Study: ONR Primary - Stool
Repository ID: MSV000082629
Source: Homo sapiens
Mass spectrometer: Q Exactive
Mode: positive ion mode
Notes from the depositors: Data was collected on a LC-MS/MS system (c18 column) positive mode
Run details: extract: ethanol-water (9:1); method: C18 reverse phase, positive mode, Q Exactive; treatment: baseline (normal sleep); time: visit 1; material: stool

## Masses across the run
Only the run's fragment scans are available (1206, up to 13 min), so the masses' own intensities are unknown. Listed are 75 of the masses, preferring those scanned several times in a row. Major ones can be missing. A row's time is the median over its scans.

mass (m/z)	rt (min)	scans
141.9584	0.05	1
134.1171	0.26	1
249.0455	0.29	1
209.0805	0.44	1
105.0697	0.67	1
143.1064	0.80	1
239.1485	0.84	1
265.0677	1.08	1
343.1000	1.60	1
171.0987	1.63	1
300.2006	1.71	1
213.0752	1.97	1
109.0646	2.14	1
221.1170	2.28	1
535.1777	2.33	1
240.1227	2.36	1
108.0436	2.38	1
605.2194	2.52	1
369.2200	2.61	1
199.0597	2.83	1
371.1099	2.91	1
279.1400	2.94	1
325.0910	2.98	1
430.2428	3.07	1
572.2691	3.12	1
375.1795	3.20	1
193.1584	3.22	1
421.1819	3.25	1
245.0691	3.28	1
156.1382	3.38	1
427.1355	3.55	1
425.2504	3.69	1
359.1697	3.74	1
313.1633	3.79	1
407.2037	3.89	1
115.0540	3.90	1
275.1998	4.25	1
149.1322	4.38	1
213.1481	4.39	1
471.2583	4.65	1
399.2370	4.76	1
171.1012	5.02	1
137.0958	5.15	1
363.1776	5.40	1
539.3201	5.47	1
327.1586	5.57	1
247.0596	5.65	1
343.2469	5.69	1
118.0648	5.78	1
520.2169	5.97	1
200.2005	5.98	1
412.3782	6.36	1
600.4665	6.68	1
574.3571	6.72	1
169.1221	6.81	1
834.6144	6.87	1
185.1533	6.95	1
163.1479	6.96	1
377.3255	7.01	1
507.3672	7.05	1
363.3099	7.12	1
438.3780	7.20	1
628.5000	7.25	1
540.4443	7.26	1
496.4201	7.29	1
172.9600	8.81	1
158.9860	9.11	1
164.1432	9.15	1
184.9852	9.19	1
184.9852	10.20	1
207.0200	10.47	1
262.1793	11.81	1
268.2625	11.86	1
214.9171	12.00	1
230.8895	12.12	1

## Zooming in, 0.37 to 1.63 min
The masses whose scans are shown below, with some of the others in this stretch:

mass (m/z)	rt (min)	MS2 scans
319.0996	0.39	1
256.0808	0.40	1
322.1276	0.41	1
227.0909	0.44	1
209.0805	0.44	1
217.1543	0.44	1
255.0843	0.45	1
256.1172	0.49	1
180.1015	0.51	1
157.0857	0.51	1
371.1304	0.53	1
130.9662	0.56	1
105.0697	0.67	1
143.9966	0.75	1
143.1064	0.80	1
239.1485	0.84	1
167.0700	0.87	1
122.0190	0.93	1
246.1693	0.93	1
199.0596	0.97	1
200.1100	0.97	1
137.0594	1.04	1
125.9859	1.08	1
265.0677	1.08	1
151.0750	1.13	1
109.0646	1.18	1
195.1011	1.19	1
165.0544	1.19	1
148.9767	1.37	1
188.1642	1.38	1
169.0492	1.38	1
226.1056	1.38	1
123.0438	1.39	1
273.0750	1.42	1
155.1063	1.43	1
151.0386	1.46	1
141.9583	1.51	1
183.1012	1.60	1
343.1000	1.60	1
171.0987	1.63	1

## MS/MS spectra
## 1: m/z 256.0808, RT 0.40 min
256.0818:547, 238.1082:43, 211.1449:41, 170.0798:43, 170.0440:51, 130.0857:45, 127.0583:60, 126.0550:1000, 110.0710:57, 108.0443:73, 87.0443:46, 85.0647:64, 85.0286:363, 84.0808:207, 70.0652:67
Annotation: Assigned ions: 126.0550 C6H8NO2+, 108.0443 C6H6NO+, 85.0286 C4H5O2+, 84.0808 C5H10N+. Composition C11H14NO6+; not identified further. Likely class: Carboxylic acids and derivatives.
Possible structures for C11H13NO6 [M+H]+ (probability): Diroximel, COC(=O)C=CC(=O)OCCN1C(=O)CCC1=O 0.35; 2-(3-hydroxy-2-methyl-4-oxo-1-pyridinyl)pentanedioic acid, Cc1c(O)c(=O)ccn1C(CCC(=O)O)C(=O)O 0.20; none of these 0.45

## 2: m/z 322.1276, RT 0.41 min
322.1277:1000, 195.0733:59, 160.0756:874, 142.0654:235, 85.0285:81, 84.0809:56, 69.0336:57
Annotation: Fragments: 160.0756 C10H10NO+, 142.0654 C10H8N+, 85.0285 C4H5O2+, 69.0336 C4H5O+. Composition C16H20NO6+; not identified further.

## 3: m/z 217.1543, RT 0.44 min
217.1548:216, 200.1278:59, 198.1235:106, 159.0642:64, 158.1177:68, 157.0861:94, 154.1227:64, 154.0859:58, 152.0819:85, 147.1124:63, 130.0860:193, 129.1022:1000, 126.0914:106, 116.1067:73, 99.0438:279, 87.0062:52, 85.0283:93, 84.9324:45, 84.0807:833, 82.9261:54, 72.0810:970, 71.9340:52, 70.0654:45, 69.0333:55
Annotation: Fragments: 130.0860 C6H12NO2+, 129.1022 C6H13N2O+, 126.0914 C7H12NO+, 99.0438 C5H7O2+, 84.0807 C5H10N+, 72.0810 C4H10N+. C10H21N2O3+; most likely C10H20N2O3 as [M+H]+. No structure assigned. Likely class: Carboxylic acids and derivatives.
Possible structures for C10H20N2O3 [M+H]+ (probability): ethyl (2S)-2-acetamido-6-aminohexanoate, CCOC(=O)C(CCCCN)NC(C)=O 0.15; Lys-C4:0, CCCC(=O)NC(CCCCN)C(=O)O 0.04; none of these 0.81

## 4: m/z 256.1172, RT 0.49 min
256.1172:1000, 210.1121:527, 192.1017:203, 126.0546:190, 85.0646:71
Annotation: Peaks explained: 210.1121 C11H16NO3+, 192.1017 C11H14NO2+, 126.0546 C6H8NO2+. C12H18NO5+; most likely C12H17NO5 as [M+H]+. No structure assigned. Likely class: Carboxylic acids and derivatives.

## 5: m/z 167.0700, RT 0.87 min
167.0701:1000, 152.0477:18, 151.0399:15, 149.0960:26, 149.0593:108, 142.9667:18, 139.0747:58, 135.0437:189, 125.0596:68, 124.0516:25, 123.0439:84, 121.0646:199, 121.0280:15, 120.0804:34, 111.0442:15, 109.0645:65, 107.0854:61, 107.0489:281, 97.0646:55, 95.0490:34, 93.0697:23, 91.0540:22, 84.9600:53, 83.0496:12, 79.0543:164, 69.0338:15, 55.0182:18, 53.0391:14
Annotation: Fragments: 149.0593 C9H9O2+, 135.0437 C8H7O2+, 123.0439 C7H7O2+, 121.0646 C8H9O+, 107.0489 C7H7O+, 79.0543 C6H7+. The ion is best explained as C9H11O3+.

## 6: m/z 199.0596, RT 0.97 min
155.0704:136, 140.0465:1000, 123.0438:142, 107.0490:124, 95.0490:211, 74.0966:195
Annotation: Peaks explained: 123.0438 C7H7O2+, 95.0490 C6H7O+. Neutral formula C9H10O5 ([M+H]+); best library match Syringic acid, SMILES COc1cc(C(=O)O)cc(OC)c1O. Belongs to Benzenoids / Benzene and substituted derivatives.

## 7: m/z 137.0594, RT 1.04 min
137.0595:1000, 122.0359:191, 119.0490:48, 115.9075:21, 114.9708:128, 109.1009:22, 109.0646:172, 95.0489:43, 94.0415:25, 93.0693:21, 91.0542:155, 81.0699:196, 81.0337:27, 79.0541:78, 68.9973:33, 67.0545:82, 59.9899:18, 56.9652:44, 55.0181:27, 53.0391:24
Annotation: Composition C8H9O2+; not identified further.

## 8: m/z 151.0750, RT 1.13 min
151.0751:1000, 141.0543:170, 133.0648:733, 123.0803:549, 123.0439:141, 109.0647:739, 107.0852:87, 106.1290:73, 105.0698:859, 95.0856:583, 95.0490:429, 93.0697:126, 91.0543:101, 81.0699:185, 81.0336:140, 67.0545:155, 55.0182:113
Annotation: Peaks explained: 133.0648 C9H9O+, 123.0803 C8H11O+, 109.0647 C7H9O+, 105.0698 C8H9+, 95.0856 C7H11+, 95.0490 C6H7O+. Composition C9H11O2+; not identified further.

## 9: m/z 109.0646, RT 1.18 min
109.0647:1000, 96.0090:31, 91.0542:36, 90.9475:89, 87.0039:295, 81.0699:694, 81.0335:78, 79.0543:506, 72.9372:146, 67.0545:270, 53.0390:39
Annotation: Fragments: 81.0699 C6H9+, 81.0335 C5H5O+, 79.0543 C6H7+, 67.0545 C5H7+. Composition C7H9O+; not identified further.

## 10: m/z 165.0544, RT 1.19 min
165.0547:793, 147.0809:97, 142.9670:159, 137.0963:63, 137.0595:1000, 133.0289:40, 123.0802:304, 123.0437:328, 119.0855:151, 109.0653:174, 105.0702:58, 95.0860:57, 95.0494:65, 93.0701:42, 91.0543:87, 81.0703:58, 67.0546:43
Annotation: Fragments: 137.0595 C8H9O2+, 123.0437 C7H7O2+. Composition C9H9O3+; not identified further.

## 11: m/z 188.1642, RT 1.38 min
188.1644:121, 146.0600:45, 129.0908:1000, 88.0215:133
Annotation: Composition C10H22NO2+; not identified further.

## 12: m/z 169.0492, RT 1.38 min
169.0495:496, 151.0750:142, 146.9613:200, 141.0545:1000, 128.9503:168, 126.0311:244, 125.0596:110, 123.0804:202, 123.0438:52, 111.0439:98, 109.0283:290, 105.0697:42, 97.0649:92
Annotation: Peaks explained: 141.0545 C7H9O3+, 109.0283 C6H5O2+. C8H9O4+; most likely C8H8O4 as [M+H]+. No structure assigned.
Possible structures for C8H8O4 [M+H]+ (probability): 2,6-Dimethoxyquinone, COC1=CC(=O)C=C(OC)C1=O 0.18; 2,5-Dimethoxy-1,4-benzoquinone, COC1=CC(=O)C(OC)=CC1=O 0.14; 4,5-dimethoxycyclohexa-3,5-diene-1,2-dione, COC1=CC(=O)C(=O)C=C1OC 0.05; 3,5-dimethoxycyclohexa-3,5-diene-1,2-dione, COC1=CC(=O)C(=O)C(OC)=C1 0.04; none of these 0.59

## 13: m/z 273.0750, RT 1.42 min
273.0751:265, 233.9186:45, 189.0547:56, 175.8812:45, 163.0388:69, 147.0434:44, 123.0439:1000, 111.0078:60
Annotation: Assigned product ions: 163.0388 C9H7O3+, 123.0439 C7H7O2+, 111.0078 C5H3O3+. Composition C15H13O5+; not identified further.

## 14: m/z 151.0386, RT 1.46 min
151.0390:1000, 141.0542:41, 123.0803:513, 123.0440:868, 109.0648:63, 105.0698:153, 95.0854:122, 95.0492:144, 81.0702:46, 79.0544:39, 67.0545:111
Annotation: Assigned product ions: 123.0440 C7H7O2+, 95.0492 C6H7O+, 79.0544 C6H7+, 67.0545 C5H7+. Composition C8H7O3+; not identified further.
Possible structures (probability): 2,6-bis(hydroxymethyl)cyclohexa-2,5-diene-1,4-dione, O=C1C=C(CO)C(=O)C(CO)=C1 as [M+H-H2O]+ 0.07; 4-methyl-3,6-dioxocyclohexa-1,4-diene-1-carbaldehyde, CC1=CC(=O)C(C=O)=CC1=O as [M+H]+ 0.04; 3,5-dihydroxy-4,6-dimethylcyclohexa-3,5-diene-1,2-dione, CC1=C(O)C(=O)C(=O)C(C)=C1O as [M+H-H2O]+ 0.03; none of these 0.86

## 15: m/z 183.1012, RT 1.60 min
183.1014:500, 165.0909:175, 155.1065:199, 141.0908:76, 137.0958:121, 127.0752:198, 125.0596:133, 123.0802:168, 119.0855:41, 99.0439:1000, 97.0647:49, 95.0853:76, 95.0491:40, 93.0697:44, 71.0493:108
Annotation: Assigned product ions: 165.0909 C10H13O2+, 155.1065 C9H15O2+, 99.0439 C5H7O2+. Level 3: related to the [M+H]+ ion of 4-Hydroxy-6-methyl-2-pyrone, Cc1cc(O)cc(=O)o1, with +C4H8 (+56.0626 Da). So [M+H]+ of C10H14O3. The formula is firmer than the structure.

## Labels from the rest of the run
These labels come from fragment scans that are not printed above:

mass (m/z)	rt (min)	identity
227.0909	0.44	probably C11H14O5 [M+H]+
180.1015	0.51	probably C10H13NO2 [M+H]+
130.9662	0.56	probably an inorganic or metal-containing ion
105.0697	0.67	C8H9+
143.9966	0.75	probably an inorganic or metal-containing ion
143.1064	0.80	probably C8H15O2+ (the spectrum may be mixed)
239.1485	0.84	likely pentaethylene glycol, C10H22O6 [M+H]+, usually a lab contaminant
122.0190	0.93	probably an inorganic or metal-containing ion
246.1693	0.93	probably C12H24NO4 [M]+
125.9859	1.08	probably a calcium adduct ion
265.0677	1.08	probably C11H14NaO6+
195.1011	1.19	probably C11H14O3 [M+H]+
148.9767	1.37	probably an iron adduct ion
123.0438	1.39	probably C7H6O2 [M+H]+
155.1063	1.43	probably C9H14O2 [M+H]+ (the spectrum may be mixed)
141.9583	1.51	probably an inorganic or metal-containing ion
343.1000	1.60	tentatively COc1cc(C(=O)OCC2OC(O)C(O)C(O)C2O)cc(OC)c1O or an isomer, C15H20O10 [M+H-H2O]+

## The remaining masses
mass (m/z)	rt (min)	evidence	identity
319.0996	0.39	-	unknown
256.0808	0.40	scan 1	C11H14NO6+
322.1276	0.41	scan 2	C16H20NO6+
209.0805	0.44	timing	probably [M+H-H2O]+ of the molecule that gives 227.0909 (C11H14O5)
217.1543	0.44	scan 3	probably C10H20N2O3 [M+H]+
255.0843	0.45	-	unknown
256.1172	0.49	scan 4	probably C12H17NO5 [M+H]+
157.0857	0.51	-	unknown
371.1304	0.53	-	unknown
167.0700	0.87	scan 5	C9H11O3+
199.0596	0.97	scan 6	putatively Syringic acid, C9H10O5 [M+H]+
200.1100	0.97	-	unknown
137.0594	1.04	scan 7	C8H9O2+
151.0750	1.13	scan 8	C9H11O2+
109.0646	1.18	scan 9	C7H9O+
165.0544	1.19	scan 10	C9H9O3+
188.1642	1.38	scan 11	C10H22NO2+
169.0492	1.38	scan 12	probably C8H8O4 [M+H]+
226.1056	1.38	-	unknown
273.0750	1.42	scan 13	C15H13O5+
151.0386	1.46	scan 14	C8H7O3+
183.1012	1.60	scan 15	probably C10H14O3 [M+H]+
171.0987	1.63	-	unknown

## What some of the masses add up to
- At 0.44 min, 2 masses probably come from one molecule, C11H14O5: 227.0909 [M+H]+ and 209.0805 [M+H-H2O]+.